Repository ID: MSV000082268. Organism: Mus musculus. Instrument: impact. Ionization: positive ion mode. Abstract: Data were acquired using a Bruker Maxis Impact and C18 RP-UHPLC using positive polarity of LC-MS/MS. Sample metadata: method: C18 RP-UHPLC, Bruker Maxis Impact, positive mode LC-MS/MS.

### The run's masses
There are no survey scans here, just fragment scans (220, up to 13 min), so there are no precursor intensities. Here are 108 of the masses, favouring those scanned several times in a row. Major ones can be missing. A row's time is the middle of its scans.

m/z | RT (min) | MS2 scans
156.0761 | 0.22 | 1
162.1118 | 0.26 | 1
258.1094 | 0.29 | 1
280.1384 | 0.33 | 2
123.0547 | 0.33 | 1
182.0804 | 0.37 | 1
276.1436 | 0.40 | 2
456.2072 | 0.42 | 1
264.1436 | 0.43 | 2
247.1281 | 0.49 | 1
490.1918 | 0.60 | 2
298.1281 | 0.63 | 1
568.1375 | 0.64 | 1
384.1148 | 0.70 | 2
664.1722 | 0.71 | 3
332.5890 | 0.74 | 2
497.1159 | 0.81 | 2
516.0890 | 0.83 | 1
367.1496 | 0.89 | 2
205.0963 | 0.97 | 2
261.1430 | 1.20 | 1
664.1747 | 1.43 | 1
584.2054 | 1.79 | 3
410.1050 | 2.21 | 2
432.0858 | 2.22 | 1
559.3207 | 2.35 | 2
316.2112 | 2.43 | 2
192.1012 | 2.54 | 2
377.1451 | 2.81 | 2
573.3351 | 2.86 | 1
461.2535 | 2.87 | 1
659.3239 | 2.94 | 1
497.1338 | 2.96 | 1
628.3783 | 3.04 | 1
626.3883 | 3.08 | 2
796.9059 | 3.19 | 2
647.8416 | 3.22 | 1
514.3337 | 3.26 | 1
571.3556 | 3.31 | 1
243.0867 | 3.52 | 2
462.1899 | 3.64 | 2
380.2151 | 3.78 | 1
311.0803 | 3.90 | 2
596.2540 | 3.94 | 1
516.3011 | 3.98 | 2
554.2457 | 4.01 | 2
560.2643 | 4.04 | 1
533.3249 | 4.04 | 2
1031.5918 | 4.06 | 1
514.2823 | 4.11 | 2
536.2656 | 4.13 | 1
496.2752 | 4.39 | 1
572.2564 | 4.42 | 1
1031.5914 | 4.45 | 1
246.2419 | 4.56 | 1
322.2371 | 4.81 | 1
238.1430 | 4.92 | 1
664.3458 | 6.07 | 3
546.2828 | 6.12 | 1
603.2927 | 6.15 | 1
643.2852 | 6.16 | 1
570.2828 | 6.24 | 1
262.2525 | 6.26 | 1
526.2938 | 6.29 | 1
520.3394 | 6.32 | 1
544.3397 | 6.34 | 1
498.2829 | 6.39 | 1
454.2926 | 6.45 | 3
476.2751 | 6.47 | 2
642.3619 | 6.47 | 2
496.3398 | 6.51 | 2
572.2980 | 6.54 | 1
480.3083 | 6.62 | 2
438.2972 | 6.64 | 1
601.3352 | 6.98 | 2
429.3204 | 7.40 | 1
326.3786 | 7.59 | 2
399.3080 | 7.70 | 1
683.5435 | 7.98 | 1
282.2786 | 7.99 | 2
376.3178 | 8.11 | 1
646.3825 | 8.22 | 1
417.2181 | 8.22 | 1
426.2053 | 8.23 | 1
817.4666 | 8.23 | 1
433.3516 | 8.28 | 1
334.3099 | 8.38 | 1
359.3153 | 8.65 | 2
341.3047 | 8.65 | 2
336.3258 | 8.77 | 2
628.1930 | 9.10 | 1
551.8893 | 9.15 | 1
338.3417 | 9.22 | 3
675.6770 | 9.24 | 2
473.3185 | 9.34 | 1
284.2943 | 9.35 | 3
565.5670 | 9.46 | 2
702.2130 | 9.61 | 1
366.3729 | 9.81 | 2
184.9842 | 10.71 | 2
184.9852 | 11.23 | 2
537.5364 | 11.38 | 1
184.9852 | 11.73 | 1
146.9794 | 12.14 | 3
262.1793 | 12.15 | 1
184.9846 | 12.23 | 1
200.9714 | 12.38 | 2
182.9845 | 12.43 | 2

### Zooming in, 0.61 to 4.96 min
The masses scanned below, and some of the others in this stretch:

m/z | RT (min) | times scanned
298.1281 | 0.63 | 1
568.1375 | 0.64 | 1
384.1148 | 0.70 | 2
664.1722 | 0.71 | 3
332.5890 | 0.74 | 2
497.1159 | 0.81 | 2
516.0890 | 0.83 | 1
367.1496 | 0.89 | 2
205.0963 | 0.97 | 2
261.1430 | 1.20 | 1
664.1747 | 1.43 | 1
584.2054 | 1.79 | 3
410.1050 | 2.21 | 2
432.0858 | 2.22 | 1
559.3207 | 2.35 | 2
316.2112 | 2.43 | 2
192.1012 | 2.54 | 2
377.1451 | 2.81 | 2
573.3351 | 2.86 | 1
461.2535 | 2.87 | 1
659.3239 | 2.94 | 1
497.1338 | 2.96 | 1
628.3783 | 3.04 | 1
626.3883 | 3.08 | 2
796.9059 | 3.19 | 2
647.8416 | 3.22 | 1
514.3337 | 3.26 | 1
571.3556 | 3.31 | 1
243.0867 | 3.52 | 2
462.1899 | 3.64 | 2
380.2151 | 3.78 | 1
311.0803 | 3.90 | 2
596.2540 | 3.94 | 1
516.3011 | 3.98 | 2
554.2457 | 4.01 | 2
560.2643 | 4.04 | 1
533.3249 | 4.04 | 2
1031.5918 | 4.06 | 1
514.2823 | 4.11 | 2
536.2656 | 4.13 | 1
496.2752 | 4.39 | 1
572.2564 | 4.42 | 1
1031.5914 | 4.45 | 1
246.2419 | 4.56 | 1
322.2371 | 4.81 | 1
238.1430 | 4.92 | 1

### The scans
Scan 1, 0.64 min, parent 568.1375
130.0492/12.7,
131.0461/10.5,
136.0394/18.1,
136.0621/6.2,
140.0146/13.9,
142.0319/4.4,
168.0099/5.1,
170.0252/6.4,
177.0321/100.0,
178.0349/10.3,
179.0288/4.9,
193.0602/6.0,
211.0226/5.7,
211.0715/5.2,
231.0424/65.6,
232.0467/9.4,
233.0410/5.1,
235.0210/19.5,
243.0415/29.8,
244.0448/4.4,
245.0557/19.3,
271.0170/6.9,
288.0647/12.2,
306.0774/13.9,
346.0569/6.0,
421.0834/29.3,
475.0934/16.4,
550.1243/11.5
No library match. Candidate ion formulas, none certain: C24H24F2N3O11+ 0.17; C21H25F3N3O12+ 0.15. Neutral losses: H2O to 550.1243. Fragments with one fitting formula: 130.0492 C5H8NO3+.

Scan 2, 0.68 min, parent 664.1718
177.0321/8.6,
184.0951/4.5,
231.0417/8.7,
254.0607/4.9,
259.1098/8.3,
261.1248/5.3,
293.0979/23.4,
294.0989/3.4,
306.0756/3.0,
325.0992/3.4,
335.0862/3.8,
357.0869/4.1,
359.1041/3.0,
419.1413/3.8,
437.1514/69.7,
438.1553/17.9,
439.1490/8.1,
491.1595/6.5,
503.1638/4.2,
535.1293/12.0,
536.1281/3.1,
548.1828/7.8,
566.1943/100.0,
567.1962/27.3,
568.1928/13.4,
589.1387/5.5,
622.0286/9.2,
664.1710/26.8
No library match. Candidate ion formulas, none certain: C37H31NO9P+ 0.09. Neutral losses: H3PO4 to 566.1943, C5H7NO3 to 535.1293.

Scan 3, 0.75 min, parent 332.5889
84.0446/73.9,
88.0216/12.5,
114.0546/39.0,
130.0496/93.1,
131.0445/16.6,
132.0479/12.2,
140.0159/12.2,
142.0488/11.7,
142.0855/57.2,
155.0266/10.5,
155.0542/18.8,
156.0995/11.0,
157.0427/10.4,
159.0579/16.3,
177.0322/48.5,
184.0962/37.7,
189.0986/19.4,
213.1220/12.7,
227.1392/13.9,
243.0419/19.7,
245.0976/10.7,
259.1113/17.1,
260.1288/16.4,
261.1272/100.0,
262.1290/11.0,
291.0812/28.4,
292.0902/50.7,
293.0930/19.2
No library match. No formula scored well. Fragments with one fitting formula: 130.0496 C5H8NO3+, 114.0546 C5H8NO2+, 84.0446 C4H6NO+. Possible markers: 84.0446 (glutamate or glutamine fragment).

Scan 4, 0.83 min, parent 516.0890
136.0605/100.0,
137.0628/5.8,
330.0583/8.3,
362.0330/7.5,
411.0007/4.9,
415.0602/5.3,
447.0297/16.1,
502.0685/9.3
Likely formula C14H23N5O12P2 ([M+H]+, ion C14H24N5O12P2+).
Peak assignments:
- 447.0297 C10H17N4O12P2+
Ranked candidates for C14H23N5O12P2 [M+H]+:
- 0.50 CC(O)C(O)COP(=O)(O)OP(=O)(O)OCC1OC(n2cnc3c(N)ncnc32)C(O)C1O
- 0.50 other

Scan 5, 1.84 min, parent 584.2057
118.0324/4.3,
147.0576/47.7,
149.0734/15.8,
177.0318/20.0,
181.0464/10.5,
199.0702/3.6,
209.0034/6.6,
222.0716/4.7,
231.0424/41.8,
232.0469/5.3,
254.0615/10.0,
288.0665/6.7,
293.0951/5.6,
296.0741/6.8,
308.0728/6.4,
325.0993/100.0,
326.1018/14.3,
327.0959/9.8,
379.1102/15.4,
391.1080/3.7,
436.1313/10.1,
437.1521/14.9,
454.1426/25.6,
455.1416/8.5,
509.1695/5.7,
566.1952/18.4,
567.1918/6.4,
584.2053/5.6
Tentative composition C21H38N5O10S2+.
Peak assignments:
- 584.2053 C21H38N5O10S2+ precursor
- 566.1952 C21H36N5O9S2+
- 509.1695 C19H33N4O8S2+
- 181.0464 C5H13N2OS2+
- 149.0734 C5H13N2OS+
- 147.0576 C5H11N2OS+
- 118.0324 C4H8NOS+

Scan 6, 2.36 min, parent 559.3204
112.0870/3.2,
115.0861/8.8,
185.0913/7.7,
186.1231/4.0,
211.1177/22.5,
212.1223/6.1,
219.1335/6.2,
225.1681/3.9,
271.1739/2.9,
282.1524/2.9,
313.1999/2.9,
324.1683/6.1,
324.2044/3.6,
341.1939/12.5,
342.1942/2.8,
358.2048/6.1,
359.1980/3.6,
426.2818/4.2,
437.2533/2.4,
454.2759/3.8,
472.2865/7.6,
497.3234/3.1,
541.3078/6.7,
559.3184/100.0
Likely formula C23H42N8O8 ([M+H]+, ion C23H43N8O8+).
Peak assignments:
- 559.3184 C23H43N8O8+ precursor
- 541.3078 C23H41N8O7+
- 472.2865 C20H38N7O6+
- 454.2759 C20H36N7O5+
- 359.1980 C9H27N8O7+
- 324.2044 C20H26N3O+
- 324.1683 C16H24N2O5+•
- 313.1999 C17H29O5+
- 225.1681 C9H19N7+•
- 186.1231 C8H16N3O2+
- 185.0913 C8H13N2O3+
- 115.0861 C5H11N2O+
- 112.0870 C5H10N3+

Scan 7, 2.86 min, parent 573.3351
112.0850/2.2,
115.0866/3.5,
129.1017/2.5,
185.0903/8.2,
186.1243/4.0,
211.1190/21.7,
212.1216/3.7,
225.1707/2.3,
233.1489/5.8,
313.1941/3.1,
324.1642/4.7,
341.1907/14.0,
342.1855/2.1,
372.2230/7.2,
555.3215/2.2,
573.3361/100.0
Likely formula C24H44N8O8 ([M+H]+, ion C24H45N8O8+).
Peak assignments:
- 573.3361 C24H45N8O8+ precursor
- 555.3215 C24H43N8O7+
- 372.2230 C16H30N5O5+
- 225.1707 C11H21N4O+
- 211.1190 C9H15N4O2+
- 129.1017 C6H13N2O+
- 115.0866 C5H11N2O+

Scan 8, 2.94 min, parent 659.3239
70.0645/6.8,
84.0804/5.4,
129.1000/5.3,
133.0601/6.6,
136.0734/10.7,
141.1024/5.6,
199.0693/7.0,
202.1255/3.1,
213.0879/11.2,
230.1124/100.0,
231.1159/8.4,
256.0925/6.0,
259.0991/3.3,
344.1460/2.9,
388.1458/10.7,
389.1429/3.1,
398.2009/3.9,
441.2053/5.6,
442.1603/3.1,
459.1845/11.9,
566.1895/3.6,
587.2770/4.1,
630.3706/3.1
Tentative composition C26H48N6NaO12+. Another ion of the same compound would help confirm this.
Peak assignments:
- 230.1124 C9H16N3O4+
- 141.1024 C7H13N2O+
- 136.0734 C6H11NNaO+
- 133.0601 C4H9N2O3+
- 84.0804 C5H10N+
- 70.0645 C4H8N+

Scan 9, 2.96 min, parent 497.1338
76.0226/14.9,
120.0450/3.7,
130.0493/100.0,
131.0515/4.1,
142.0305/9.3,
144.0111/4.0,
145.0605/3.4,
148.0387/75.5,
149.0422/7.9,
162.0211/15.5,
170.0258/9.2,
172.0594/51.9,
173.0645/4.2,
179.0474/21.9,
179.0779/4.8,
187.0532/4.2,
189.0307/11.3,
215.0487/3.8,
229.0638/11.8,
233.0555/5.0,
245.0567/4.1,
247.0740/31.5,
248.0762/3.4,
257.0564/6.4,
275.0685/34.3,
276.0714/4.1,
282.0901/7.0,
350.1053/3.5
Likely formula C20H24N4O9S ([M+H]+, ion C20H25N4O9S+). Class: Carboxylic acids and derivatives.
Peak assignments:
- 282.0901 C12H16N3O3S+
- 179.0474 C5H11N2O3S+
- 172.0594 C7H10NO4+
- 170.0258 C7H8NO2S+
- 162.0211 C5H8NO3S+
- 148.0387 C8H6NO2+
- 144.0111 C5H6NO2S+
- 130.0493 C5H8NO3+
Ranked candidates for C20H24N4O9S [M+H]+:
- 0.10 CC(=O)NC(CCC(=O)NC(CSC(=O)c1ccccc1NC=O)C(=O)NCC(=O)O)C(=O)O (in silico)
- 0.90 other

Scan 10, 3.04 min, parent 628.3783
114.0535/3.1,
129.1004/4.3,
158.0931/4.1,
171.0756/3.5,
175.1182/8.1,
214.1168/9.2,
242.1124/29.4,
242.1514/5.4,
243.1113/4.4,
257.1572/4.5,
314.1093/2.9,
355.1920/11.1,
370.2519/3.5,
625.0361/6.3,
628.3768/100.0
Likely formula C27H49N9O8 ([M+H]+, ion C27H50N9O8+).
Peak assignments:
- 628.3768 C27H50N9O8+ precursor
- 355.1920 C11H27N6O7+
- 257.1572 C6H21N6O5+
- 243.1113 C14H15N2O2+
- 242.1124 C10H16N3O4+
- 175.1182 C6H15N4O2+
- 171.0756 C7H11N2O3+

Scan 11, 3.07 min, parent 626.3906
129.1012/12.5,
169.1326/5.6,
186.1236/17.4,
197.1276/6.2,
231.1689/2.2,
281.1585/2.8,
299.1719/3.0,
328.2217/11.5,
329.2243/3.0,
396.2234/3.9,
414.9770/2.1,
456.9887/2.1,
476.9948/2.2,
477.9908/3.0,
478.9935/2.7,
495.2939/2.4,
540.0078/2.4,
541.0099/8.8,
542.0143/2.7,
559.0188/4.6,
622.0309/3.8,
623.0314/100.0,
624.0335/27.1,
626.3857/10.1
Likely formula C29H51N7O8 ([M+H]+, ion C29H52N7O8+). Some main peaks are unassigned, so the spectrum may be mixed.

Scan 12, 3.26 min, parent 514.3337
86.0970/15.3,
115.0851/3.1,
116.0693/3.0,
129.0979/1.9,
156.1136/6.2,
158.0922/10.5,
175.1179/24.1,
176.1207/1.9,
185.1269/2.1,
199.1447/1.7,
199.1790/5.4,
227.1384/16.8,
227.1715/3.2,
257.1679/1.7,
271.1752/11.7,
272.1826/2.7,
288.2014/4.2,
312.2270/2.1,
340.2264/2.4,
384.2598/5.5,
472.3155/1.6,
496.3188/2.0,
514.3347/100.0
Likely formula C23H43N7O6 ([M+H]+, ion C23H44N7O6+).
Peak assignments:
- 514.3347 C23H44N7O6+ precursor
- 384.2598 C18H34N5O4+
- 312.2270 C16H30N3O3+
- 288.2014 C12H26N5O3+
- 272.1826 C10H22N7O2+
- 271.1752 C12H23N4O3+
- 227.1384 C11H19N2O3+
- 199.1790 C11H23N2O+
- 185.1269 C9H17N2O2+
- 175.1179 C6H15N4O2+
- 158.0922 C6H12N3O2+
- 116.0693 C5H10NO2+
- 86.0970 C5H12N+

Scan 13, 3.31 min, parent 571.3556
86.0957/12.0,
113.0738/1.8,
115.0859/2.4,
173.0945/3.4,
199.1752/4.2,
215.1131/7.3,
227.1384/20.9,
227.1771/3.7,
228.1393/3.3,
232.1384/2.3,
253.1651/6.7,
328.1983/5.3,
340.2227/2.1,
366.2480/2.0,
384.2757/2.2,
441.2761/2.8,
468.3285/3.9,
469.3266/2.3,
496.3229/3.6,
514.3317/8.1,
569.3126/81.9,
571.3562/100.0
Tentative composition C25H47N8O7+.

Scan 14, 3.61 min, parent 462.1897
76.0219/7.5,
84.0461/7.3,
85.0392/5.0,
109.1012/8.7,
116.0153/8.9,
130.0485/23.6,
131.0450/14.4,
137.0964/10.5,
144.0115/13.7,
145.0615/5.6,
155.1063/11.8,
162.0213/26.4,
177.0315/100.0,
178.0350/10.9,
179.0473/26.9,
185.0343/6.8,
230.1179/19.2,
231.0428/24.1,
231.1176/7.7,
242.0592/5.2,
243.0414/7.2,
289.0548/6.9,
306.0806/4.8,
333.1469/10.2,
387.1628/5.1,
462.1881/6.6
Likely formula C19H31N3O8S ([M+H]+, ion C19H32N3O8S+). Class: Carboxylic acids and derivatives.
Peak assignments:
- 462.1881 C19H32N3O8S+ precursor
- 333.1469 C14H25N2O5S+
- 243.0414 C9H11N2O4S+
- 230.1179 C14H16NO2+
- 179.0473 C5H11N2O3S+
- 162.0213 C5H8NO3S+
- 155.1063 C9H15O2+
- 144.0115 C5H6NO2S+
- 137.0964 C9H13O+
- 131.0450 C4H7N2O3+
- 130.0485 C5H8NO3+
- 116.0153 C4H6NOS+
- 109.1012 C8H13+
- 85.0392 C3H5N2O+
- 76.0219 C2H6NS+

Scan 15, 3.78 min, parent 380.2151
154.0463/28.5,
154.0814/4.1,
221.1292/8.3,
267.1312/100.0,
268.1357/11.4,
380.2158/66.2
Likely formula C17H31N3O5 ([M+Na]+, ion C17H31N3NaO5+).
Peak assignments:
- 380.2158 C17H31N3NaO5+ precursor
- 267.1312 C11H20N2NaO4+
- 154.0814 C3H12N3O4+
- 154.0463 C5H9NNaO3+

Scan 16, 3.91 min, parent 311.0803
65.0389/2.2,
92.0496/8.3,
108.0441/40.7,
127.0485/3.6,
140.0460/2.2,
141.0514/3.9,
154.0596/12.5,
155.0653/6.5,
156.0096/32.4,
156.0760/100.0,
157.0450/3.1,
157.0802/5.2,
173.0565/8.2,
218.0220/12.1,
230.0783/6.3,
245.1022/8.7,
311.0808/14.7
[M+H]+ of C12H14N4O4S, probably Sulfadimethoxine, COc1cc(NS(=O)(=O)c2ccc(N)cc2)nc(OC)n1. Class: Benzene and substituted derivatives.
Peak assignments:
- 311.0808 C12H15N4O4S+ precursor
- 245.1022 C12H13N4O2+
- 218.0220 C6H8N3O4S+
- 156.0760 C6H10N3O2+
- 156.0096 C4H4N4OS+•
- 154.0596 C6H8N3O2+
- 108.0441 C6H6NO+
- 92.0496 C6H6N+
Ranked candidates for C12H14N4O4S [M+H]+:
- 0.79 Sulfadimethoxine, COc1cc(NS(=O)(=O)c2ccc(N)cc2)nc(OC)n1
- 0.09 sulphamoprine, COc1cc(OC)nc(NS(=O)(=O)c2ccc(N)cc2)n1
- 0.05 Sulfadoxine, COc1ncnc(NS(=O)(=O)c2ccc(N)cc2)c1OC
- 0.07 other

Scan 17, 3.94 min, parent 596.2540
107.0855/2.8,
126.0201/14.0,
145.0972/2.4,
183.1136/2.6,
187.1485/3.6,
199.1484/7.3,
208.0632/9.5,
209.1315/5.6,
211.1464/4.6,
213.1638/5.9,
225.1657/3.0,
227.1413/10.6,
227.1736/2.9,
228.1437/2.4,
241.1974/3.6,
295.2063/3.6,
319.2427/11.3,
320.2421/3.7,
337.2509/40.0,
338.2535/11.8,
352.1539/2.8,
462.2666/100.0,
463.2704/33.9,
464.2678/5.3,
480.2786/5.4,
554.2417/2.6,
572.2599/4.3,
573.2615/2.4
Tentatively 3-Sulfocholyltaurine, CC(CCC(=O)NCCS(=O)(=O)O)C1CCC2C3C(O)CC4CC(OS(=O)(=O)O)CCC4(C)C3CC(O)C12C or a related isomer (C26H45NO10S2, [M+H]+).
Peak assignments:
- 464.2678 C22H42NO7S+
- 337.2509 C24H33O+
- 319.2427 C21H35S+
- 227.1413 C16H19O+
- 213.1638 C16H21+
- 211.1464 C16H19+
- 209.1315 C16H17+
- 208.0632 C7H14NO4S+
- 199.1484 C15H19+
Ranked candidates for C26H45NO10S2 [M+H]+:
- 0.40 3-Sulfocholyltaurine, CC(CCC(=O)NCCS(=O)(=O)O)C1CCC2C3C(O)CC4CC(OS(=O)(=O)O)CCC4(C)C3CC(O)C12C
- 0.13 CC(CCC(=O)NCCS(=O)(=O)O)C1CCC2C3C(OS(=O)(=O)O)CC4CC(O)CCC4(C)C3CC(O)C12C
- 0.06 CC(CCC(=O)NCCS(=O)(=O)O)C1CCC2C3C(OS(=O)(=O)O)C(O)C4CC(O)CCC4(C)C3CCC12C
- 0.41 other

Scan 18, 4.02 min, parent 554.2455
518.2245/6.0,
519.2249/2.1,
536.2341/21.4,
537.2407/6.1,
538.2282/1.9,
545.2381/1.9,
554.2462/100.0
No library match. No formula scored well. Neutral losses: H2O to 536.2341, 2 H2O to 518.2245.

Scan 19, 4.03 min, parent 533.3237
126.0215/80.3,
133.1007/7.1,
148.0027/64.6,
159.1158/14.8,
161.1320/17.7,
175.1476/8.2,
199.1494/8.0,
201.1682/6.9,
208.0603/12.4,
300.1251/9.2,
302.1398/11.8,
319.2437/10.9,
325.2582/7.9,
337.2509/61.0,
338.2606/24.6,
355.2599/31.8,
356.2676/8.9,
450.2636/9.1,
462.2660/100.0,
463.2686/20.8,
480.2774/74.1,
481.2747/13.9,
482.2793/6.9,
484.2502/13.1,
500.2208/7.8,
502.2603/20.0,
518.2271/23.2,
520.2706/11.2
Likely taurohyocholic acid, CC(CCC(=O)NCCS(=O)(=O)O)C1CCC2C3C(O)C(O)C4CC(O)CCC4(C)C3CCC12C or a close isomer (C26H45NO7S, [M+NH4]+). Class: Steroids and steroid derivatives.
Peak assignments:
- 480.2774 C26H42NO5S+
- 462.2660 C26H40NO4S+
- 450.2636 C25H40NO4S+
- 319.2437 C21H35S+
- 302.1398 C14H24NO4S+
- 300.1251 C14H22NO4S+
- 208.0603 C10H10NO4+
- 175.1476 C13H19+
- 161.1320 C12H17+
- 159.1158 C12H15+
- 133.1007 C10H13+
- 126.0215 C2H8NO3S+
Ranked candidates for C26H45NO7S [M+NH4]+:
- 0.18 taurohyocholic acid, CC(CCC(=O)NCCS(=O)(=O)O)C1CCC2C3C(O)C(O)C4CC(O)CCC4(C)C3CCC12C
- 0.06 CC(CCC(=O)NCCS(=O)(=O)O)C1CCC2C3(O)CCC4CC(O)CCC4(C)C3CC(O)C12C
- 0.76 other

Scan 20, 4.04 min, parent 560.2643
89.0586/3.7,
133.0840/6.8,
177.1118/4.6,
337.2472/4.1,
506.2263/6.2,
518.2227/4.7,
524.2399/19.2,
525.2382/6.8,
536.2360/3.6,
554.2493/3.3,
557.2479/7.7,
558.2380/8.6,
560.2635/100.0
Appears at about the same time as scan 19, and the two masses fit one molecule, C26H45NO7S, as [M+NH4]+ there and [M+2Na-H]+ here. From this scan alone: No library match. No formula scored well. Neutral losses: 2 H2O to 524.2399. Fragments with one fitting formula: 89.0586 C4H9O2+. Possible markers: 89.0586 (polyethylene glycol unit).

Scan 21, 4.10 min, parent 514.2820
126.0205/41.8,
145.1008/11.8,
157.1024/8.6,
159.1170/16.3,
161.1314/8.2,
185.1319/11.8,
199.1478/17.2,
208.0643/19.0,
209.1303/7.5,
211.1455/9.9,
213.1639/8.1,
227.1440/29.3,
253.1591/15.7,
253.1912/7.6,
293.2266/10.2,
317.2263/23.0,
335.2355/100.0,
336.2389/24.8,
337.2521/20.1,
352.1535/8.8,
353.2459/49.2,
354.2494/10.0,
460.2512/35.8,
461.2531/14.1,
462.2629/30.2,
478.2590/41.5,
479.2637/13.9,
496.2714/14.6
Tentatively 7-oxo-taurodeoxycholate, CC(CCC(=O)NCCS(=O)(=O)O)C1CCC2C3C(=O)CC4CC(O)CCC4(C)C3CC(O)C12C (C26H43NO7S, [M+H]+). Class: Steroids and steroid derivatives.
Peak assignments:
- 496.2714 C26H42NO6S+
- 478.2590 C26H40NO5S+
- 460.2512 C26H38NO4S+
- 353.2459 C24H33O2+
- 337.2521 C24H33O+
- 335.2355 C24H31O+
- 317.2263 C24H29+
- 253.1591 C18H21O+
- 213.1639 C16H21+
- 199.1478 C15H19+
- 185.1319 C14H17+
- 161.1314 C12H17+
- 159.1170 C12H15+
- 145.1008 C11H13+
Ranked candidates for C26H43NO7S [M+H]+:
- 0.69 7-oxo-taurodeoxycholate, CC(CCC(=O)NCCS(=O)(=O)O)C1CCC2C3C(=O)CC4CC(O)CCC4(C)C3CC(O)C12C
- 0.31 other

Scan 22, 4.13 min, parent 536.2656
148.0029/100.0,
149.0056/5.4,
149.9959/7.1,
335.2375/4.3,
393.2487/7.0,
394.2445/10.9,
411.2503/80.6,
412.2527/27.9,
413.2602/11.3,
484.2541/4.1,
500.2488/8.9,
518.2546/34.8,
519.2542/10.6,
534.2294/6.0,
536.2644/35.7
Elutes with scan 21, and together they fit one molecule, C26H43NO7S, as [M+H]+ there and [M+Na]+ here. Going by this scan only: Tentatively CC(CCC(=O)NCCS(=O)(=O)O)C1CCC2C3C(O)CC4CC(O)CCC4(C)C3CC(=O)C12C or a related isomer (C26H43NO7S, [M+Na]+). Class: Steroids and steroid derivatives.
Peak assignments:
- 536.2644 C26H43NNaO7S+ precursor
- 518.2546 C26H41NNaO6S+
- 413.2602 C22H39NO4S+•

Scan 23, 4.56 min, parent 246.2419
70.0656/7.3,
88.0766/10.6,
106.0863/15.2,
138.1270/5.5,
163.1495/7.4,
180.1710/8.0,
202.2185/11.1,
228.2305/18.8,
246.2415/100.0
Ion formula C14H32NO2+; adduct and structure open. A better scan would help confirm this.

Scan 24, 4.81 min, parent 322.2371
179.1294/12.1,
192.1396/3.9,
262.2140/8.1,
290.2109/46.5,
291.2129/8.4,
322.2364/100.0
Tentatively methyl 12-(5-hydroxy-6-methyl-2-pyridinyl)dodecanoate, COC(=O)CCCCCCCCCCCc1ccc(O)c(C)n1 or a related isomer (C19H31NO3, [M+H]+).
Peak assignments:
- 322.2364 C19H32NO3+ precursor
- 290.2109 C18H28NO2+
- 179.1294 C11H17NO+•
Ranked candidates for C19H31NO3 [M+H]+:
- 0.27 methyl 12-(5-hydroxy-6-methyl-2-pyridinyl)dodecanoate, COC(=O)CCCCCCCCCCCc1ccc(O)c(C)n1
- 0.73 other

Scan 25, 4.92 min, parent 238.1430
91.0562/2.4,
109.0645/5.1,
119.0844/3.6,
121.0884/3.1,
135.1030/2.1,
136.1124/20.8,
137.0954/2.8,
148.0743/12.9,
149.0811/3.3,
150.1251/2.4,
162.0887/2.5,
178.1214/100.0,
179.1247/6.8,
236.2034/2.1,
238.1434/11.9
Likely formula C13H19NO3 ([M+H]+, ion C13H20NO3+).
Peak assignments:
- 238.1434 C13H20NO3+ precursor
- 178.1214 C11H16NO+
- 148.0743 C9H10NO+
- 136.1124 C9H14N+
- 109.0645 C7H9O+

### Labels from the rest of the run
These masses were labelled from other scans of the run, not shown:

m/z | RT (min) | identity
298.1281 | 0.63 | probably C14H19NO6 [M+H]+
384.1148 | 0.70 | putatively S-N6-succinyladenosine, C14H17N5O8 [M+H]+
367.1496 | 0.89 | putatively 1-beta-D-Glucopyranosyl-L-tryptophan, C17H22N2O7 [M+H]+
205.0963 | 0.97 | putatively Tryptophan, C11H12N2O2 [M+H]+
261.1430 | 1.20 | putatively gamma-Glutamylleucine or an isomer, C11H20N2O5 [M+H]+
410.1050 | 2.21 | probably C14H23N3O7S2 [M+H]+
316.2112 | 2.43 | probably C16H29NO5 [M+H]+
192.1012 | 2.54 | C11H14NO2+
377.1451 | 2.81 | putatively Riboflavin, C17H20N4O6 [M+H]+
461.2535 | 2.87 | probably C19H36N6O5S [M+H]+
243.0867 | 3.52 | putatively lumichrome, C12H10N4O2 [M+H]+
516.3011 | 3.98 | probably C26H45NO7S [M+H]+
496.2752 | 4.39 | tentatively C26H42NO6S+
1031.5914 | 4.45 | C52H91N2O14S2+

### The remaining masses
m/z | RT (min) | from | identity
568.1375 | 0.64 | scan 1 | unknown
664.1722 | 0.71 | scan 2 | unknown
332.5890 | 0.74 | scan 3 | unknown
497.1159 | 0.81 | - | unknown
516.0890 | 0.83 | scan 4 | probably C14H23N5O12P2 [M+H]+
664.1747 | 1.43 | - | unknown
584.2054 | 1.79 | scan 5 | tentatively C21H38N5O10S2+
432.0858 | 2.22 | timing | probably [M+Na]+ of the molecule that gives 410.1050 (C14H23N3O7S2)
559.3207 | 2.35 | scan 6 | probably C23H42N8O8 [M+H]+
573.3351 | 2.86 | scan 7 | probably C24H44N8O8 [M+H]+
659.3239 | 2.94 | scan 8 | tentatively C26H48N6NaO12+
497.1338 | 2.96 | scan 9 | probably C20H24N4O9S [M+H]+
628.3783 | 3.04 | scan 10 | probably C27H49N9O8 [M+H]+
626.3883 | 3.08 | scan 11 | probably C29H51N7O8 [M+H]+ (the spectrum may be mixed)
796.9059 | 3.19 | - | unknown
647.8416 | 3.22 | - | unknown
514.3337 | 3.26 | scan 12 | probably C23H43N7O6 [M+H]+
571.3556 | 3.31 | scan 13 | tentatively C25H47N8O7+
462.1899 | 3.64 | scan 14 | probably C19H31N3O8S [M+H]+
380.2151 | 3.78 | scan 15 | probably C17H31N3O5 [M+Na]+
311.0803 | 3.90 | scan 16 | likely Sulfadimethoxine, C12H14N4O4S [M+H]+, often an added standard
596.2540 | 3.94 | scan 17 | tentatively 3-Sulfocholyltaurine or an isomer, C26H45NO10S2 [M+H]+
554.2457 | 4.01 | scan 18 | unknown
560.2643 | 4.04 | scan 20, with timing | probably [M+2Na-H]+ of the molecule that gives 533.3249 (likely taurohyocholic acid or an isomer)
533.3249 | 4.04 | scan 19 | likely taurohyocholic acid or an isomer, C26H45NO7S [M+NH4]+
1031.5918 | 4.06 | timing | probably [2M+H]+ of the molecule that gives 533.3249 (likely taurohyocholic acid or an isomer)
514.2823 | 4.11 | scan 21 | tentatively 7-oxo-taurodeoxycholate, C26H43NO7S [M+H]+
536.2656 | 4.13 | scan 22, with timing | tentatively CC(CCC(=O)NCCS(=O)(=O)O)C1CCC2C3C(O)CC4CC(O)CCC4(C)C3CC(=O)C12C or an isomer, C26H43NO7S [M+Na]+, though it may just be [M+Na]+ of the molecule that gives 514.2823 (tentatively 7-oxo-taurodeoxycholate)
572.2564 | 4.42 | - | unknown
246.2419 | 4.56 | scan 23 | probably C14H32NO2+
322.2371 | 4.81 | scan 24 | tentatively methyl 12-(5-hydroxy-6-methyl-2-pyridinyl)dodecanoate or an isomer, C19H31NO3 [M+H]+
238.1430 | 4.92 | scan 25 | probably C13H19NO3 [M+H]+

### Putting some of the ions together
- At 2.21 min, 2 masses probably come from one molecule, C14H23N3O7S2: 410.1050 [M+H]+ and 432.0858 [M+Na]+.
- At 4.04 min, 3 masses probably come from one molecule, likely taurohyocholic acid or an isomer (C26H45NO7S): 533.3249 [M+NH4]+, 560.2643 [M+2Na-H]+ and 1031.5918 [2M+H]+.